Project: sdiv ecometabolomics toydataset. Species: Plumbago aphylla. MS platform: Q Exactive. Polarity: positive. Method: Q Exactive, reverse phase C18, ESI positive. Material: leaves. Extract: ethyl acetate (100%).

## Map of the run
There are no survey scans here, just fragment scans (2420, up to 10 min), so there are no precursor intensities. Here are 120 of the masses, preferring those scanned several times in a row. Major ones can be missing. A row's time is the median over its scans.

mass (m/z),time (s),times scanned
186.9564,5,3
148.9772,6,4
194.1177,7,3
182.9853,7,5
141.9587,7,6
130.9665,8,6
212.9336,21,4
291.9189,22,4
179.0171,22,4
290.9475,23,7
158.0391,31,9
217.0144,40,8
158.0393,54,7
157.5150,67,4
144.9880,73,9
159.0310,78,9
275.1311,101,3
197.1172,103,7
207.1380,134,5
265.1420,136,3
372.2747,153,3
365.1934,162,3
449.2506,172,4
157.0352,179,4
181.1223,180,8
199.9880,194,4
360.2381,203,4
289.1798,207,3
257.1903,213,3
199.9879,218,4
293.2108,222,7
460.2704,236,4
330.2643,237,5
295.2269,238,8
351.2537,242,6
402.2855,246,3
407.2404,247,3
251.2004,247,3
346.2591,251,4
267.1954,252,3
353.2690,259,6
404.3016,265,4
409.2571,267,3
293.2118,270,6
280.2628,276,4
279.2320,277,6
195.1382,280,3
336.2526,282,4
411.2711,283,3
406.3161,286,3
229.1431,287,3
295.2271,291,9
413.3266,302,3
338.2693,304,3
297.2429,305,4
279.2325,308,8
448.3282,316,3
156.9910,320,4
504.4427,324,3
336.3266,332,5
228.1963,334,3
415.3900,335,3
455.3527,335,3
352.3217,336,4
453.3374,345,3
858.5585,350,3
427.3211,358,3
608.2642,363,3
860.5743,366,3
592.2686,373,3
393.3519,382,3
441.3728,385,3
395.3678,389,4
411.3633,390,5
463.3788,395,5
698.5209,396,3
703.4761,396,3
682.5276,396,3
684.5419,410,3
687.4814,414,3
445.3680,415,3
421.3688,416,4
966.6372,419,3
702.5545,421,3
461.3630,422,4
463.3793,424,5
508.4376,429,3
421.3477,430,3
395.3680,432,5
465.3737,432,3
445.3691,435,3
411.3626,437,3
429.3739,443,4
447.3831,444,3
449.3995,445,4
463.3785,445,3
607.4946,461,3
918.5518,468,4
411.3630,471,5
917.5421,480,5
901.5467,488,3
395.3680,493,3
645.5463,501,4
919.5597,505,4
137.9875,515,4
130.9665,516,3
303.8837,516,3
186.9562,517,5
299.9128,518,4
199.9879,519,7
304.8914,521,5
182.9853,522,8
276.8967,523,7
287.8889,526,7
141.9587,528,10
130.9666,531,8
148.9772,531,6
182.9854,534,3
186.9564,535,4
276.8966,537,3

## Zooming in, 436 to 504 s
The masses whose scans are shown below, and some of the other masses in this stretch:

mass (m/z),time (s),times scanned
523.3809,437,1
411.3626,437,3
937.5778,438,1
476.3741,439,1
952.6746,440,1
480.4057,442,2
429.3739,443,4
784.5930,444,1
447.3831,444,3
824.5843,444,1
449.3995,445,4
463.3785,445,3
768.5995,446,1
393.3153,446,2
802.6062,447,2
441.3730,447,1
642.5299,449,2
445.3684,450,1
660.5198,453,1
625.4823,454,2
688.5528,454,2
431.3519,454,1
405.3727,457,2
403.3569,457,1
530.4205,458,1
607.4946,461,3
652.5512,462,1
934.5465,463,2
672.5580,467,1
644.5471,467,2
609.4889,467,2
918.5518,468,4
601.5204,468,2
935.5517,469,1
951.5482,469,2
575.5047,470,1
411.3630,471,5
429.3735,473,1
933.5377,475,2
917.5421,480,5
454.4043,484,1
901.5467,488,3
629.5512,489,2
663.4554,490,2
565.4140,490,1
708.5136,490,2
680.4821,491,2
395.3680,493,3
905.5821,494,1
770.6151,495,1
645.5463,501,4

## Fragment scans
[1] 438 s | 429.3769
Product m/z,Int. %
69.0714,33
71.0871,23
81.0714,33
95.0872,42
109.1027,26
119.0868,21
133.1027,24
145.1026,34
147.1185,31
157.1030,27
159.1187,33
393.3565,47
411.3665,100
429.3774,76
Likely formula C29H48O2 ([M+H]+, ion C29H49O2+). Likely class: Steroids and steroid derivatives.
Peak formulas, by exact mass: 69.0714: C5H9+ | 81.0714: C6H9+ | 95.0872: C7H11+ | 109.1027: C8H13+ | 119.0868: C9H11+ | 145.1026: C11H13+ | 147.1185: C11H15+ | 157.1030: C12H13+ | 159.1187: C12H15+ | 411.3665: C29H47O+ (H2O lost) | 429.3774: C29H49O2+ precursor
Structure candidates for C29H48O2 [M+H]+, most likely first: CCC(CCC(C)C1CCC2C3C(=O)C=C4CC(O)CCC4(C)C3CCC12C)C(C)C, p=0.14 | 6alpha-hydroxystigmast-4-en-3-one, CCC(CCC(C)C1CCC2C3CC(O)C4=CC(=O)CCC4(C)C3CCC12C)C(C)C, p=0.10 | CCC(CCC(C)C1CCC2C3C(C=O)=C4CC(O)CCC4(C)C3CCC12C)C(C)C, p=0.05 | other, p=0.71

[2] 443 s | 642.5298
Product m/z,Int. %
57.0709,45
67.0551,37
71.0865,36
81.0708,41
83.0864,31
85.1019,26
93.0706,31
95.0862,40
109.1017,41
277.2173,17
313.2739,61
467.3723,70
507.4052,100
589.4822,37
Tentative composition C37H72NO7+.
Peak formulas, by exact mass: 57.0709: C4H9+ | 67.0551: C5H7+ | 71.0865: C5H11+ | 81.0708: C6H9+ | 83.0864: C6H11+ | 85.1019: C6H13+ | 93.0706: C7H9+ | 95.0862: C7H11+ | 109.1017: C8H13+ | 277.2173: C18H29O2+ | 313.2739: C19H37O3+ | 467.3723: C28H51O5+ (C9H21NO2 lost) | 589.4822: C37H65O5+ (2 H2O + NH3 lost)
Structure candidates for C37H68O7 [M+NH4]+, most likely first: Annomontacin, CCCCCCCCCCCCC(O)C1CCC(C(O)CCCCCCC(O)CCCCCC(O)CC2=CC(C)OC2=O)O1, p=0.06 | Rollinecin a, CCCCCCCCCCCCC(O)C1CCC(C(O)CCC(O)CCCCCCCCCC(O)CC2=CC(C)OC2=O)O1, p=0.03 | annoglacin B, CCCCCCCCCCCCC(O)C1CCC(C(O)CCCCC(O)CCCCCCCC(O)CC2=CC(C)OC2=O)O1, p=0.03 | other, p=0.88

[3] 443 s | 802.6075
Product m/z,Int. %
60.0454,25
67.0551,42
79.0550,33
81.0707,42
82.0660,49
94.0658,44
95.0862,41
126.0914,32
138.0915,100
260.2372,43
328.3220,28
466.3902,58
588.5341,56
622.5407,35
By mass alone: 95.0862 C7H11+, 94.0658 C6H8N+, 82.0660 C5H8N+, 81.0707 C6H9+, 79.0550 C6H7+, 67.0551 C5H7+, 60.0454 C2H6NO+.

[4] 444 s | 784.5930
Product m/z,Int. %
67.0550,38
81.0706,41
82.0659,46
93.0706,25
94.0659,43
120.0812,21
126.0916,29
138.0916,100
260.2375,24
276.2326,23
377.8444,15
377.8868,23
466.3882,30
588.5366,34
By mass alone: 120.0812 C8H10N+, 94.0659 C6H8N+, 93.0706 C7H9+, 82.0659 C5H8N+, 81.0706 C6H9+, 67.0550 C5H7+.

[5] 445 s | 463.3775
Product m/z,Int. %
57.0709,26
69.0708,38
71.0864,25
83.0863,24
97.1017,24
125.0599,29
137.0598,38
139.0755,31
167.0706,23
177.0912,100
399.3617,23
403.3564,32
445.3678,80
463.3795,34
Composition C29H51O4+; not identified further.
Peak formulas, by exact mass: 57.0709: C4H9+ | 69.0708: C5H9+ | 71.0864: C5H11+ | 83.0863: C6H11+ | 97.1017: C7H13+ | 125.0599: C7H9O2+ | 137.0598: C8H9O2+ | 139.0755: C8H11O2+ | 167.0706: C9H11O3+ | 177.0912: C11H13O2+ | 399.3617: C28H47O+ (CH2O2 + H2O lost) | 403.3564: C27H47O2+ (C2H4O2 lost) | 445.3678: C29H49O3+ (H2O lost) | 463.3795: C29H51O4+ precursor

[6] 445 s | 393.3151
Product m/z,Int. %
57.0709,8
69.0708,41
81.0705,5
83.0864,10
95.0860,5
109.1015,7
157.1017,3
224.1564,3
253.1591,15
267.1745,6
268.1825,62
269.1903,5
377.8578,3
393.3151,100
[M+H]+ of C28H40O; best candidate, uncertain: Ergosta-4,6,8(14),22-tetraen-3-one, CC(C)C(C)C=CC(C)C1CCC2=C3C=CC4=CC(=O)CCC4(C)C3CCC21C.
Peak formulas, by exact mass: 57.0709: C4H9+ | 69.0708: C5H9+ | 81.0705: C6H9+ | 83.0864: C6H11+ | 95.0860: C7H11+ | 109.1015: C8H13+ | 157.1017: C12H13+ | 253.1591: C18H21O+ (C10H20 lost) | 267.1745: C19H23O+ (C9H18 lost) | 268.1825: C19H24O+• | 269.1903: C19H25O+ (C9H16 lost) | 393.3151: C28H41O+ precursor
Structure candidates for C28H40O [M+H]+, most likely first: Ergosta-4,6,8(14),22-tetraen-3-one, CC(C)C(C)C=CC(C)C1CCC2=C3C=CC4=CC(=O)CCC4(C)C3CCC21C, p=0.66 | other, p=0.34

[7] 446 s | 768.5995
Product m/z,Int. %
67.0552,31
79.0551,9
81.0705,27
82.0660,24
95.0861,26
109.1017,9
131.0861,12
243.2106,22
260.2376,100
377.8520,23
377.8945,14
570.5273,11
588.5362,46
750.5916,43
Probably HexCer 38:3;O3, C44H81NO9, as [M+H]+.
Peak formulas, by exact mass: 67.0552: C5H7+ | 79.0551: C6H7+ | 81.0705: C6H9+ | 82.0660: C5H8N+ | 95.0861: C7H11+ | 109.1017: C8H13+ | 131.0861: C10H11+ | 243.2106: C18H27+ | 260.2376: C18H30N+ | 570.5273: C38H68NO2+ (C6H14O7 lost) | 588.5362: C38H70NO3+ (C6H12O6 lost) | 750.5916: C44H80NO8+ (H2O lost)

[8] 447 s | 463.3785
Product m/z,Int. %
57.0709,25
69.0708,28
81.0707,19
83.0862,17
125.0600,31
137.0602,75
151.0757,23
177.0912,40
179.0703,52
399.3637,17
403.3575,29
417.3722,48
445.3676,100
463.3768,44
Likely formula C29H50O4 ([M+H]+, ion C29H51O4+).
Peak formulas, by exact mass: 57.0709: C4H9+ | 69.0708: C5H9+ | 81.0707: C6H9+ | 83.0862: C6H11+ | 125.0600: C7H9O2+ | 137.0602: C8H9O2+ | 151.0757: C9H11O2+ | 177.0912: C11H13O2+ | 179.0703: C10H11O3+ | 399.3637: C28H47O+ (CH2O2 + H2O lost) | 403.3575: C27H47O2+ (C2H4O2 lost) | 417.3722: C28H49O2+ (CH2O2 lost) | 445.3676: C29H49O3+ (H2O lost) | 463.3768: C29H51O4+ precursor
Structure candidates for C29H50O4 [M+H]+, most likely first: Alpha-Tocospiro A, CC(=O)C1(O)C(C)=C(C)C(=O)C12CCC(C)(CCCC(C)CCCC(C)CCCC(C)C)O2, p=0.09 | CC(=O)C12OC(C)(CCCC(C)CCCC(C)CCCC(C)C)CCC1(O)C(=O)C(C)=C2C, p=0.04 | CC1=C2CCC(C)(CCCC(C)CCCC(C)CCCC(C)C)OC23OC3(C)C(C)(O)C1=O, p=0.04 | CC1=C(C)C(=O)C2(CCC(C)(O)CCCC(C)CCCC(C)CCCC(C)C)OC2(C)C1=O, p=0.03 | other, p=0.80

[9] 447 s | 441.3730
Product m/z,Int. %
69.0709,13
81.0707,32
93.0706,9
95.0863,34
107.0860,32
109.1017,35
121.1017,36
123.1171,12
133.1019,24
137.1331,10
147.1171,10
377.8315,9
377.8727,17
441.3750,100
Composition C30H49O2+; not identified further.
Peak formulas, by exact mass: 69.0709: C5H9+ | 81.0707: C6H9+ | 93.0706: C7H9+ | 95.0863: C7H11+ | 107.0860: C8H11+ | 109.1017: C8H13+ | 121.1017: C9H13+ | 123.1171: C9H15+ | 137.1331: C10H17+ | 147.1171: C11H15+ | 441.3750: C30H49O2+ precursor

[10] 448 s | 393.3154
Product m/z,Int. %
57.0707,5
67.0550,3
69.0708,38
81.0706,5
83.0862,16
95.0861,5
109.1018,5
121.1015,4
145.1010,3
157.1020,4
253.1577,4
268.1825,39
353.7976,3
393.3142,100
Composition C28H41O+; not identified further. Likely class: Steroids and steroid derivatives.
Peak formulas, by exact mass: 57.0707: C4H9+ | 67.0550: C5H7+ | 69.0708: C5H9+ | 81.0706: C6H9+ | 83.0862: C6H11+ | 95.0861: C7H11+ | 109.1018: C8H13+ | 121.1015: C9H13+ | 145.1010: C11H13+ | 157.1020: C12H13+ | 268.1825: C19H24O+• | 393.3142: C28H41O+ precursor
Structure candidates for C28H40O [M+H]+, most likely first: CC(C)C(C)C=CC(C)C1CC=C2C3=C(CCC21C)C1(C)CCC(=O)C=C1CC3 (in silico), p=0.10 | other, p=0.90

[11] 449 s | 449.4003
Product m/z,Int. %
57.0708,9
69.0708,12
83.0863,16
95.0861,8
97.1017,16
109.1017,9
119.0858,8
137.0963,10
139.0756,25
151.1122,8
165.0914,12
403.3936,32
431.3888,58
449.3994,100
Composition C29H53O3+; not identified further.
Peak formulas, by exact mass: 57.0708: C4H9+ | 69.0708: C5H9+ | 83.0863: C6H11+ | 95.0861: C7H11+ | 97.1017: C7H13+ | 109.1017: C8H13+ | 119.0858: C9H11+ | 137.0963: C9H13O+ | 139.0756: C8H11O2+ | 151.1122: C10H15O+ | 165.0914: C10H13O2+ | 403.3936: C28H51O+ (CH2O2 lost) | 431.3888: C29H51O2+ (H2O lost) | 449.3994: C29H53O3+ precursor

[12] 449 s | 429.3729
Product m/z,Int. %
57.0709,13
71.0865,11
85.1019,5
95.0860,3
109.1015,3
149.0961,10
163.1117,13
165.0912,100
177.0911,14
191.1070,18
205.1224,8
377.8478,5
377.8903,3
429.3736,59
Composition C29H49O2+; not identified further. Likely class: Prenol lipids.
Peak formulas, by exact mass: 57.0709: C4H9+ | 71.0865: C5H11+ | 85.1019: C6H13+ | 149.0961: C10H13O+ | 163.1117: C11H15O+ | 165.0912: C10H13O2+ | 177.0911: C11H13O2+ | 191.1070: C12H15O2+ | 205.1224: C13H17O2+ | 429.3736: C29H49O2+ precursor
Structure candidates, most likely first: Cc1c(C)c2c(c(C)c1O)C=CC(C)(CCCC(C)CCCC(C)CCCC(C)C)O2 as [M+H]+, p=0.12 | Tocopherylquinone, CC1=C(C)C(=O)C(CCC(C)(O)CCCC(C)CCCC(C)CCCC(C)C)=C(C)C1=O as [M+H-H2O]+, p=0.09 | Cc1c(C)c2c(c(C)c1O)CCC(C)(CCCC(C)CCCC(C)CCCC(C)(C)O)O2 as [M+H-H2O]+, p=0.04 | 13-hydroxy-alpha-tocopherol, Cc1c(C)c2c(c(C)c1O)CCC(C)(CCCC(C)CCCC(C)CCCC(C)CO)O2 as [M+H-H2O]+, p=0.03 | other, p=0.72

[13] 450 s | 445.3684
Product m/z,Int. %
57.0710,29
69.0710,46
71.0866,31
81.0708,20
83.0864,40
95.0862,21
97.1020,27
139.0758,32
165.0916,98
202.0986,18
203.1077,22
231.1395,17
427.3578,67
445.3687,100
Composition C29H49O3+; not identified further. Likely class: Prenol lipids.
Peak formulas, by exact mass: 57.0710: C4H9+ | 69.0710: C5H9+ | 71.0866: C5H11+ | 81.0708: C6H9+ | 83.0864: C6H11+ | 95.0862: C7H11+ | 97.1020: C7H13+ | 139.0758: C8H11O2+ | 165.0916: C10H13O2+ | 202.0986: C13H14O2+• | 203.1077: C13H15O2+ | 231.1395: C15H19O2+ | 427.3578: C29H47O2+ (H2O lost) | 445.3687: C29H49O3+ precursor

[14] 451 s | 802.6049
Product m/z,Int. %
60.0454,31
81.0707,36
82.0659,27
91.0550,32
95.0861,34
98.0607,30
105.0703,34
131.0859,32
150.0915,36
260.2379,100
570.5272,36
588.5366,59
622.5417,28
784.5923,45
Precursor loses C6H12O6 to 622.5417. By mass alone: 131.0859 C10H11+, 105.0703 C8H9+, 95.0861 C7H11+, 91.0550 C7H7+, 82.0659 C5H8N+, 81.0707 C6H9+, 60.0454 C2H6NO+.

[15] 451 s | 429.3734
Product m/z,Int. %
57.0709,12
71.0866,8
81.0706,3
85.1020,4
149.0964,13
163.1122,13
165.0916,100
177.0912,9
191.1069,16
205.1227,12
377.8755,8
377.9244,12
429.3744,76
Composition C29H49O2+; not identified further. Likely class: Prenol lipids.
Peak formulas, by exact mass: 57.0709: C4H9+ | 71.0866: C5H11+ | 85.1020: C6H13+ | 149.0964: C10H13O+ | 163.1122: C11H15O+ | 165.0916: C10H13O2+ | 177.0912: C11H13O2+ | 191.1069: C12H15O2+ | 205.1227: C13H17O2+ | 429.3744: C29H49O2+ precursor
Structure candidates for C29H48O2 [M+H]+, most likely first: Cc1c(C)c2c(c(C)c1O)CCC(C)(C=CCC(C)CCCC(C)CCCC(C)C)O2, p=0.26 | other, p=0.74

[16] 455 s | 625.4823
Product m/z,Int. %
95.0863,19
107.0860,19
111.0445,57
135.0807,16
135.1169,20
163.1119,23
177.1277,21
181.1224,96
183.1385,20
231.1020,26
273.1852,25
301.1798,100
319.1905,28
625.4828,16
Tentative composition C40H65O5+.
Peak formulas, by exact mass: 95.0863: C7H11+ | 107.0860: C8H11+ | 111.0445: C6H7O2+ | 135.0807: C9H11O+ | 135.1169: C10H15+ | 163.1119: C11H15O+ | 177.1277: C12H17O+ | 181.1224: C11H17O2+ | 183.1385: C11H19O2+ | 231.1020: C14H15O3+ | 273.1852: C18H25O2+ | 301.1798: C19H25O3+ | 319.1905: C19H27O4+ | 625.4828: C40H65O5+ precursor

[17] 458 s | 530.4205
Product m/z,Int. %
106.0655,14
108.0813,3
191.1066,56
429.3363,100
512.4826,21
Candidate ion formulas, none certain: C33H56NO4+, score 0.71. Under C33H56NO4+: assigned ions: 429.3363 C28H45O3+, 191.1066 C12H15O2+, 106.0655 C7H8N+.

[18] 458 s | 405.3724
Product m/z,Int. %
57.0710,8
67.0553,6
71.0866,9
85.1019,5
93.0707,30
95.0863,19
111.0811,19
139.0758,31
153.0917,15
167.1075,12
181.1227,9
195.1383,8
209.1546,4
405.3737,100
Candidate ion formulas, none certain: C27H49O2+, score 0.79. Under C27H49O2+: assigned ions: 209.1546 C13H21O2+, 195.1383 C12H19O2+, 181.1227 C11H17O2+, 167.1075 C10H15O2+, 153.0917 C9H13O2+, 139.0758 C8H11O2+, 111.0811 C7H11O+, 95.0863 C7H11+, 93.0707 C7H9+, 85.1019 C6H13+, 71.0866 C5H11+, 67.0553 C5H7+, 57.0710 C4H9+.

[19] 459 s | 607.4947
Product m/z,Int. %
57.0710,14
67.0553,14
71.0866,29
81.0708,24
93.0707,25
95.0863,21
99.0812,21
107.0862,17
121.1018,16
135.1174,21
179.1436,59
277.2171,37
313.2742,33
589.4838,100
Tentative composition C37H67O6+.
Peak formulas, by exact mass: 57.0710: C4H9+ | 67.0553: C5H7+ | 71.0866: C5H11+ | 81.0708: C6H9+ | 93.0707: C7H9+ | 95.0863: C7H11+ | 99.0812: C6H11O+ | 107.0862: C8H11+ | 121.1018: C9H13+ | 135.1174: C10H15+ | 179.1436: C12H19O+ | 277.2171: C18H29O2+ | 313.2742: C19H37O3+ | 589.4838: C37H65O5+ (H2O lost)

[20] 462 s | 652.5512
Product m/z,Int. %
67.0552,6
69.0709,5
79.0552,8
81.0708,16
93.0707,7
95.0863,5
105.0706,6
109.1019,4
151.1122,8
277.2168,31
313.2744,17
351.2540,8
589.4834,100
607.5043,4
Tentative composition C39H74NO6+.
Peak formulas, by exact mass: 67.0552: C5H7+ | 69.0709: C5H9+ | 79.0552: C6H7+ | 81.0708: C6H9+ | 93.0707: C7H9+ | 95.0863: C7H11+ | 105.0706: C8H9+ | 151.1122: C10H15O+ | 277.2168: C18H29O2+ | 313.2744: C19H37O3+ | 351.2540: C21H35O4+ | 589.4834: C37H65O5+

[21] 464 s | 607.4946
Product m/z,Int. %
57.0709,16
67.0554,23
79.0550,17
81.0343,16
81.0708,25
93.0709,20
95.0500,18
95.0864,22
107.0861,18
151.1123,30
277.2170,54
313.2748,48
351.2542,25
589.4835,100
Tentative composition C37H67O6+.
Peak formulas, by exact mass: 57.0709: C4H9+ | 67.0554: C5H7+ | 79.0550: C6H7+ | 81.0343: C5H5O+ | 81.0708: C6H9+ | 93.0709: C7H9+ | 95.0500: C6H7O+ | 95.0864: C7H11+ | 107.0861: C8H11+ | 151.1123: C10H15O+ | 277.2170: C18H29O2+ | 313.2748: C19H37O3+ | 351.2542: C21H35O4+ | 589.4835: C37H65O5+ (H2O lost)

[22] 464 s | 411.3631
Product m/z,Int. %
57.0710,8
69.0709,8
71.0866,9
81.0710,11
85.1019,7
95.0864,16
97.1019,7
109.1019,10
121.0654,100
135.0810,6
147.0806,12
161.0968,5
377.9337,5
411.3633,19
Composition C29H47O+; not identified further.
Peak formulas, by exact mass: 57.0710: C4H9+ | 69.0709: C5H9+ | 71.0866: C5H11+ | 81.0710: C6H9+ | 85.1019: C6H13+ | 95.0864: C7H11+ | 97.1019: C7H13+ | 109.1019: C8H13+ | 121.0654: C8H9O+ | 135.0810: C9H11O+ | 147.0806: C10H11O+ | 161.0968: C11H13O+ | 411.3633: C29H47O+ precursor

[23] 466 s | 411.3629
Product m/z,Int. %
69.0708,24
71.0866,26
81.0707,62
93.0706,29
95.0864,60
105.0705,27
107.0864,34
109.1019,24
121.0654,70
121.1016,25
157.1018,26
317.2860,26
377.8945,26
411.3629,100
Composition C29H47O+; not identified further. Likely class: Steroids and steroid derivatives.
Peak formulas, by exact mass: 69.0708: C5H9+ | 71.0866: C5H11+ | 81.0707: C6H9+ | 93.0706: C7H9+ | 95.0864: C7H11+ | 105.0705: C8H9+ | 107.0864: C8H11+ | 109.1019: C8H13+ | 121.0654: C8H9O+ | 121.1016: C9H13+ | 157.1018: C12H13+ | 317.2860: C22H37O+ (C7H10 lost) | 411.3629: C29H47O+ precursor
Structure candidates for C29H46O [M+H]+, most likely first: Stigmasta-3,5-dien-7-one, CCC(CCC(C)C1CCC2C3C(=O)C=C4C=CCCC4(C)C3CCC12C)C(C)C, p=0.07 | CCC(CCC(C)C1CCC2C3CC(=O)C4=CC=CCC4(C)C3CCC12C)C(C)C, p=0.06 | CCC(CCC(C)C1CCC2C3CC=C4CC(=O)C=CC4(C)C3CCC12C)C(C)C, p=0.04 | 5DFB5B8A-B23B-476A-A16D-E3081D5A7195, CCC(CCC(C)C1CCC2C3CCC4=CC=CC(=O)C4(C)C3CCC12C)C(C)C, p=0.03 | other, p=0.80

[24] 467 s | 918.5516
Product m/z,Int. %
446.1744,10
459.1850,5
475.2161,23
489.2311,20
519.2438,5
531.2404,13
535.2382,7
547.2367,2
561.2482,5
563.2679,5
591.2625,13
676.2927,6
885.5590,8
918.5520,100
No annotation.

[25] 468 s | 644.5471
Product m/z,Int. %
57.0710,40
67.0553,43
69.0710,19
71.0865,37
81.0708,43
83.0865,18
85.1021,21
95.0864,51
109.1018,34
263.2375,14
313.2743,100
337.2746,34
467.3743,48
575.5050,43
Tentative composition C37H74NO7+.
Peak formulas, by exact mass: 57.0710: C4H9+ | 67.0553: C5H7+ | 69.0710: C5H9+ | 71.0865: C5H11+ | 81.0708: C6H9+ | 83.0865: C6H11+ | 85.1021: C6H13+ | 95.0864: C7H11+ | 109.1018: C8H13+ | 263.2375: C18H31O+ | 313.2743: C19H37O3+ | 337.2746: C21H37O3+

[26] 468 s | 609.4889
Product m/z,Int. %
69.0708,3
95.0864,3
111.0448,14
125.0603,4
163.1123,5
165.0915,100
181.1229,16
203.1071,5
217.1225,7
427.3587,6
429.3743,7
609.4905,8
Tentative composition C40H65O4+.
Peak formulas, by exact mass: 111.0448: C6H7O2+ | 163.1123: C11H15O+ | 165.0915: C10H13O2+ | 181.1229: C11H17O2+ | 203.1071: C13H15O2+ | 217.1225: C14H17O2+ | 427.3587: C29H47O2+ (C11H18O2 lost) | 429.3743: C29H49O2+ (C11H16O2 lost) | 609.4905: C40H65O4+ precursor

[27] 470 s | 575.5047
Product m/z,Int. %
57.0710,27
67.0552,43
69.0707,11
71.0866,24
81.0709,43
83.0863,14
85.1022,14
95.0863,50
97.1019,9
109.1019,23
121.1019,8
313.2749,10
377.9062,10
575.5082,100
Composition C37H67O4+; not identified further. Likely class: Glycerolipids.
Peak formulas, by exact mass: 57.0710: C4H9+ | 67.0552: C5H7+ | 69.0707: C5H9+ | 71.0866: C5H11+ | 81.0709: C6H9+ | 83.0863: C6H11+ | 85.1022: C6H13+ | 95.0863: C7H11+ | 97.1019: C7H13+ | 109.1019: C8H13+ | 121.1019: C9H13+ | 313.2749: C19H37O3+ | 575.5082: C37H67O4+ precursor

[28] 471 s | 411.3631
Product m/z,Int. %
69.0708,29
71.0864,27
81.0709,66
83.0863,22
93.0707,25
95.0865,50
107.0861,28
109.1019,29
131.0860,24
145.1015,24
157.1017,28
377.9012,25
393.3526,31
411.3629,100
Composition C29H47O+; not identified further.
Peak formulas, by exact mass: 69.0708: C5H9+ | 71.0864: C5H11+ | 81.0709: C6H9+ | 83.0863: C6H11+ | 93.0707: C7H9+ | 95.0865: C7H11+ | 107.0861: C8H11+ | 109.1019: C8H13+ | 131.0860: C10H11+ | 145.1015: C11H13+ | 157.1017: C12H13+ | 393.3526: C29H45+ (H2O lost) | 411.3629: C29H47O+ precursor

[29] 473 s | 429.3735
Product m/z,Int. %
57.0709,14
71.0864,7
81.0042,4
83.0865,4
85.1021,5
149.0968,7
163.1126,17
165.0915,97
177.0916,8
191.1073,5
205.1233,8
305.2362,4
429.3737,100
Composition C29H49O2+; not identified further. Likely class: Prenol lipids.
Peak formulas, by exact mass: 57.0709: C4H9+ | 71.0864: C5H11+ | 83.0865: C6H11+ | 85.1021: C6H13+ | 149.0968: C10H13O+ | 163.1126: C11H15O+ | 165.0915: C10H13O2+ | 177.0916: C11H13O2+ | 191.1073: C12H15O2+ | 205.1233: C13H17O2+ | 429.3737: C29H49O2+ precursor
Structure candidates for C29H48O2 [M+H]+, most likely first: Cc1c(C)c2c(c(C)c1O)CCC(C)(C=CCC(C)CCCC(C)CCCC(C)C)O2, p=0.26 | other, p=0.74

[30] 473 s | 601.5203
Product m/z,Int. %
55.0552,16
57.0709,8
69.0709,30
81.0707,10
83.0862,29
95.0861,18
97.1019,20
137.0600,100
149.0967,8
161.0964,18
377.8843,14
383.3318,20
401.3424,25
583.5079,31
Tentative composition C39H69O4+.
Peak formulas, by exact mass: 55.0552: C4H7+ | 57.0709: C4H9+ | 69.0709: C5H9+ | 81.0707: C6H9+ | 83.0862: C6H11+ | 95.0861: C7H11+ | 97.1019: C7H13+ | 137.0600: C8H9O2+ | 149.0967: C10H13O+ | 161.0964: C11H13O+ | 383.3318: C27H43O+ | 401.3424: C27H45O2+ | 583.5079: C39H67O3+ (H2O lost)

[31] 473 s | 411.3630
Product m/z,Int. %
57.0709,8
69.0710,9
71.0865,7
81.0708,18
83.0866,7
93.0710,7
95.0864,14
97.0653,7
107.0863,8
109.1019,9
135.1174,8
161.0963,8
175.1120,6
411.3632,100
Composition C29H47O+; not identified further. Likely class: Steroids and steroid derivatives.
Peak formulas, by exact mass: 57.0709: C4H9+ | 69.0710: C5H9+ | 71.0865: C5H11+ | 81.0708: C6H9+ | 83.0866: C6H11+ | 93.0710: C7H9+ | 95.0864: C7H11+ | 97.0653: C6H9O+ | 107.0863: C8H11+ | 109.1019: C8H13+ | 135.1174: C10H15+ | 161.0963: C11H13O+ | 175.1120: C12H15O+ | 411.3632: C29H47O+ precursor

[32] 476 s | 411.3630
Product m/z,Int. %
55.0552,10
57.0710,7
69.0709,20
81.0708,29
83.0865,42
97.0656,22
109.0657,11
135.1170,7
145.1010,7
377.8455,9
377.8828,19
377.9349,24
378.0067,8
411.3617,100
Composition C29H47O+; not identified further. A better scan would help confirm this.
Peak formulas, by exact mass: 55.0552: C4H7+ | 57.0710: C4H9+ | 69.0709: C5H9+ | 81.0708: C6H9+ | 83.0865: C6H11+ | 97.0656: C6H9O+ | 109.0657: C7H9O+ | 135.1170: C10H15+ | 145.1010: C11H13+ | 411.3617: C29H47O+ precursor
Structure candidates for C29H46O [M+H]+, most likely first: CCC(CCC(C)C1CCC2C3CC=C4CC(=O)C=CC4(C)C3CCC12C)C(C)C, p=0.13 | Stigmasta-3,5-dien-7-one, CCC(CCC(C)C1CCC2C3C(=O)C=C4C=CCCC4(C)C3CCC12C)C(C)C, p=0.09 | other, p=0.78

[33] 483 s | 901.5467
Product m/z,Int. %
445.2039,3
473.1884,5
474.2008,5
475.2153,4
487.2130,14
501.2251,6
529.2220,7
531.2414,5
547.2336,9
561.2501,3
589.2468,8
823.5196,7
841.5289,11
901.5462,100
Likely formula C55H72N4O7 ([M+H]+, ion C55H73N4O7+). Likely class: Tetrapyrroles and derivatives.
Peak formulas, by exact mass: 473.1884: C31H25N2O3+ | 474.2008: C34H24N3+ | 501.2251: C29H31N3O5+• | 561.2501: C34H33N4O4+ | 589.2468: C35H33N4O5+ | 823.5196: C53H67N4O4+ (C2H6O3 lost) | 841.5289: C53H69N4O5+ (C2H4O2 lost) | 901.5462: C55H73N4O7+ precursor

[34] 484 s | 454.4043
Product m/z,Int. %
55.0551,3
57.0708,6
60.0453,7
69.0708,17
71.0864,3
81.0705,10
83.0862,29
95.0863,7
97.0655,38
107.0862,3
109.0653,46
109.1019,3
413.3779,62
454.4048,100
Composition C31H52NO+; not identified further. Likely class: Steroids and steroid derivatives.
Peak formulas, by exact mass: 55.0551: C4H7+ | 57.0708: C4H9+ | 60.0453: C2H6NO+ | 69.0708: C5H9+ | 71.0864: C5H11+ | 81.0705: C6H9+ | 83.0862: C6H11+ | 95.0863: C7H11+ | 97.0655: C6H9O+ | 107.0862: C8H11+ | 109.0653: C7H9O+ | 109.1019: C8H13+ | 413.3779: C29H49O+ (C2H3N lost) | 454.4048: C31H52NO+ precursor

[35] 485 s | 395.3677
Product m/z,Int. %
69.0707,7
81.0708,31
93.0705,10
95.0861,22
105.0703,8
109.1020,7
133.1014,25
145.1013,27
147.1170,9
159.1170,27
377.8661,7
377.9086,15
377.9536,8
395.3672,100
Likely formula C29H50O2 ([M+H-2H2O]+, ion C29H47+). Likely class: Steroids and steroid derivatives.
Peak formulas, by exact mass: 69.0707: C5H9+ | 81.0708: C6H9+ | 93.0705: C7H9+ | 95.0861: C7H11+ | 105.0703: C8H9+ | 109.1020: C8H13+ | 145.1013: C11H13+ | 147.1170: C11H15+ | 159.1170: C12H15+ | 395.3672: C29H47+ precursor

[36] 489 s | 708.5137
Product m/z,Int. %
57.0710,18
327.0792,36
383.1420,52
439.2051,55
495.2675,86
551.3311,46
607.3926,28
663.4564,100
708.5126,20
Precursor loses C2H7N to 663.4564. By mass alone: 57.0710 C4H9+.

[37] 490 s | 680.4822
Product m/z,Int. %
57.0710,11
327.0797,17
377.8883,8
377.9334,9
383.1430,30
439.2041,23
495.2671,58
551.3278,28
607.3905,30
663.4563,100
Likely Tris(2,4-di-tert-butylphenyl)phosphate, CC(C)(C)c1ccc(OP(=O)(Oc2ccc(C(C)(C)C)cc2C(C)(C)C)Oc2ccc(C(C)(C)C)cc2C(C)(C)C)c(C(C)(C)C)c1 (C42H63O4P, [M+NH4]+). Likely class: Organic phosphoric acids and derivatives.
Peak formulas, by exact mass: 57.0710: C4H9+ | 383.1430: C22H24O4P+ | 439.2041: C26H32O4P+ | 495.2671: C30H40O4P+ (C12H27N lost) | 551.3278: C34H48O4P+ (C8H19N lost) | 607.3905: C38H56O4P+ (C4H11N lost) | 663.4563: C42H64O4P+ (NH3 lost)
Structure candidates for C42H63O4P [M+NH4]+, most likely first: Tris(2,4-di-tert-butylphenyl)phosphate, CC(C)(C)c1ccc(OP(=O)(Oc2ccc(C(C)(C)C)cc2C(C)(C)C)Oc2ccc(C(C)(C)C)cc2C(C)(C)C)c(C(C)(C)C)c1, p=0.82 | other, p=0.18

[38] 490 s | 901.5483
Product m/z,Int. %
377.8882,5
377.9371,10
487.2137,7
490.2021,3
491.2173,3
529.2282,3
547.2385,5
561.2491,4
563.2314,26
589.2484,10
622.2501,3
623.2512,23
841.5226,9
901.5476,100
Likely formula C55H72N4O7 ([M+H]+, ion C55H73N4O7+). Likely class: Tetrapyrroles and derivatives.
Peak formulas, by exact mass: 547.2385: C33H31N4O4+ | 563.2314: C33H31N4O5+ | 589.2484: C35H33N4O5+ | 623.2512: C35H35N4O7+ | 841.5226: C54H69N2O6+ (CH4N2O lost) | 901.5476: C55H73N4O7+ precursor
Structure candidates for C55H72N4O7 [M+H]+, most likely first: C=CC1=C(C)C2=NC1=CC1=NC(=C(CC)C1=CO)C=c1[nH]c3c(c1C)C(=O)C(O)(C(=O)OC)C=3C1=NC(=C2)C(C)C1CCC(=O)OCC=C(C)CCCC(C)CCCC(C)CCCC(C)C, p=0.14 | C=CC1=C(C)C2=NC1=CC1=NC(=CC3=NC4=C(C5=NC(=C2)C(C)C5CCC(=O)OCC=C(C)CCCC(C)CCCC(C)CCCC(C)C)C(O)(C(=O)OC)OC(=O)C4=C3C)C(CC)=C1C (in silico), p=0.04 | other, p=0.82

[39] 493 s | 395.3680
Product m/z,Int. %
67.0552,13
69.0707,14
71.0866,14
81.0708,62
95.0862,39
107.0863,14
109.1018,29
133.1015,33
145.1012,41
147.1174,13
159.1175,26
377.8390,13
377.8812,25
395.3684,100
Likely formula C29H50O2 ([M+H-2H2O]+, ion C29H47+). Likely class: Steroids and steroid derivatives.
Peak formulas, by exact mass: 67.0552: C5H7+ | 69.0707: C5H9+ | 71.0866: C5H11+ | 81.0708: C6H9+ | 95.0862: C7H11+ | 107.0863: C8H11+ | 109.1018: C8H13+ | 145.1012: C11H13+ | 147.1174: C11H15+ | 159.1175: C12H15+ | 395.3684: C29H47+ precursor

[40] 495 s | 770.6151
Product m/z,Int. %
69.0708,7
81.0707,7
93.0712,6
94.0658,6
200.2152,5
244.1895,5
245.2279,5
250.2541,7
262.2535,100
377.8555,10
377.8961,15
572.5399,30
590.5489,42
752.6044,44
Precursor loses H2O to 752.6044. By mass alone: 94.0658 C6H8N+, 93.0712 C7H9+, 81.0707 C6H9+, 69.0708 C5H9+.

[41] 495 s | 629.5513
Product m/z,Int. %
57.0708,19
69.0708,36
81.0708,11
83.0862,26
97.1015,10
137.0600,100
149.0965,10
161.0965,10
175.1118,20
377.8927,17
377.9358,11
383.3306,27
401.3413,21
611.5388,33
Tentative composition C41H73O4+.
Peak formulas, by exact mass: 57.0708: C4H9+ | 69.0708: C5H9+ | 81.0708: C6H9+ | 83.0862: C6H11+ | 97.1015: C7H13+ | 137.0600: C8H9O2+ | 149.0965: C10H13O+ | 161.0965: C11H13O+ | 175.1118: C12H15O+ | 383.3306: C27H43O+ | 401.3413: C27H45O2+ | 611.5388: C41H71O3+ (H2O lost)

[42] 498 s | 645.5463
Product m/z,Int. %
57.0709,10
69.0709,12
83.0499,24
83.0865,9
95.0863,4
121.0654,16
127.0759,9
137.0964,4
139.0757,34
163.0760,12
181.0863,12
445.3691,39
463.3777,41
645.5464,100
Tentative composition C41H73O5+.
Peak formulas, by exact mass: 57.0709: C4H9+ | 69.0709: C5H9+ | 83.0499: C5H7O+ | 83.0865: C6H11+ | 95.0863: C7H11+ | 121.0654: C8H9O+ | 127.0759: C7H11O2+ | 137.0964: C9H13O+ | 139.0757: C8H11O2+ | 163.0760: C10H11O2+ | 181.0863: C10H13O3+ | 445.3691: C29H49O3+ | 463.3777: C29H51O4+ (C12H22O lost) | 645.5464: C41H73O5+ precursor

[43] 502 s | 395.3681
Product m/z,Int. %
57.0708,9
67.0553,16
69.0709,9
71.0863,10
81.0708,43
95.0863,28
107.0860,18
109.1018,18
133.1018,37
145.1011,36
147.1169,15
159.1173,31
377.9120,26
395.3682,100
Likely formula C29H50O2 ([M+H-2H2O]+, ion C29H47+). Likely class: Steroids and steroid derivatives.
Peak formulas, by exact mass: 57.0708: C4H9+ | 67.0553: C5H7+ | 69.0709: C5H9+ | 71.0863: C5H11+ | 81.0708: C6H9+ | 95.0863: C7H11+ | 107.0860: C8H11+ | 109.1018: C8H13+ | 145.1011: C11H13+ | 147.1169: C11H15+ | 159.1173: C12H15+ | 395.3682: C29H47+ precursor

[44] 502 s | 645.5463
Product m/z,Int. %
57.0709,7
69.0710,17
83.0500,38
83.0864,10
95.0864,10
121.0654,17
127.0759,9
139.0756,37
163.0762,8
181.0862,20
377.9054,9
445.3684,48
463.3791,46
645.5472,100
Tentative composition C41H73O5+.
Peak formulas, by exact mass: 57.0709: C4H9+ | 69.0710: C5H9+ | 83.0500: C5H7O+ | 83.0864: C6H11+ | 95.0864: C7H11+ | 121.0654: C8H9O+ | 127.0759: C7H11O2+ | 139.0756: C8H11O2+ | 163.0762: C10H11O2+ | 181.0862: C10H13O3+ | 445.3684: C29H49O3+ | 463.3791: C29H51O4+ (C12H22O lost) | 645.5472: C41H73O5+ precursor

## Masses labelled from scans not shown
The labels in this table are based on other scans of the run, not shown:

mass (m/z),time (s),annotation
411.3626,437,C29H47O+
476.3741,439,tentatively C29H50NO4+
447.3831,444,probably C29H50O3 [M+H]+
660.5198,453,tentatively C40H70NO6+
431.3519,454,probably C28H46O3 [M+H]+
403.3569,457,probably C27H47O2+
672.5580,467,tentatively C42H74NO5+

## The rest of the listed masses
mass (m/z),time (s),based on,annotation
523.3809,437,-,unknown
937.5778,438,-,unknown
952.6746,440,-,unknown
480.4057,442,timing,probably [M+NH4]+ of the molecule that gives 463.3785 (C29H50O4)
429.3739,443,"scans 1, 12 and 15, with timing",probably [M+H-H2O]+ of the molecule that gives 447.3831 (C29H50O3)
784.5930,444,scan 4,unknown
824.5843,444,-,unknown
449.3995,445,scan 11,C29H53O3+
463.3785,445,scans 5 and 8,probably C29H50O4 [M+H]+
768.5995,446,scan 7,"likely HexCer 38:3;O3, C44H81NO9 [M+H]+"
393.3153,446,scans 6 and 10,"tentatively Ergosta-4,6,8(14),22-tetraen-3-one, C28H40O [M+H]+"
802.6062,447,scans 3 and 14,unknown
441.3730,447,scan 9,C30H49O2+
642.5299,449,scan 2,tentatively C37H72NO7+
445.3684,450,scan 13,C29H49O3+
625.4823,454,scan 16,tentatively C40H65O5+
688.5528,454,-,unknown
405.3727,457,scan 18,unknown
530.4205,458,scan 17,unknown
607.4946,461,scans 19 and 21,tentatively C37H67O6+
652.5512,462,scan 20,tentatively C39H74NO6+
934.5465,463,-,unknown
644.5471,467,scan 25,tentatively C37H74NO7+
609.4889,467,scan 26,tentatively C40H65O4+
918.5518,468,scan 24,unknown
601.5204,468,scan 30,tentatively C39H69O4+
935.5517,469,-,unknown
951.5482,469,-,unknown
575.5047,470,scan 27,C37H67O4+
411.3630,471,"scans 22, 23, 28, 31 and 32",C29H47O+
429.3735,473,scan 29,C29H49O2+
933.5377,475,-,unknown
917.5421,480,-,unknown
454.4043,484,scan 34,C31H52NO+
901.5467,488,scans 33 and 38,probably C55H72N4O7 [M+H]+
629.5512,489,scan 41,tentatively C41H73O4+
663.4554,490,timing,"probably [M+H]+ of the molecule that gives 680.4821 (likely Tris(2,4-di-tert-butylphenyl)phosphate), usually a lab contaminant"
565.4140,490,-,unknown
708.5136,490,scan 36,unknown
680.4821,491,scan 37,"likely Tris(2,4-di-tert-butylphenyl)phosphate, C42H63O4P [M+NH4]+, usually a lab contaminant"
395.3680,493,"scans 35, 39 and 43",probably C29H50O2 [M+H-2H2O]+
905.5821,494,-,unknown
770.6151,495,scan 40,unknown
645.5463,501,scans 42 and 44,tentatively C41H73O5+

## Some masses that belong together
- At 444 s, 2 masses probably come from one molecule, C29H50O3: 447.3831 [M+H]+ and 429.3739 [M+H-H2O]+.
- At 445 s, 2 masses probably come from one molecule, C29H50O4: 463.3785 [M+H]+ and 480.4057 [M+NH4]+.
- At 491 s, 2 masses probably come from one molecule, likely Tris(2,4-di-tert-butylphenyl)phosphate (C42H63O4P), usually a lab contaminant: 680.4821 [M+NH4]+ and 663.4554 [M+H]+.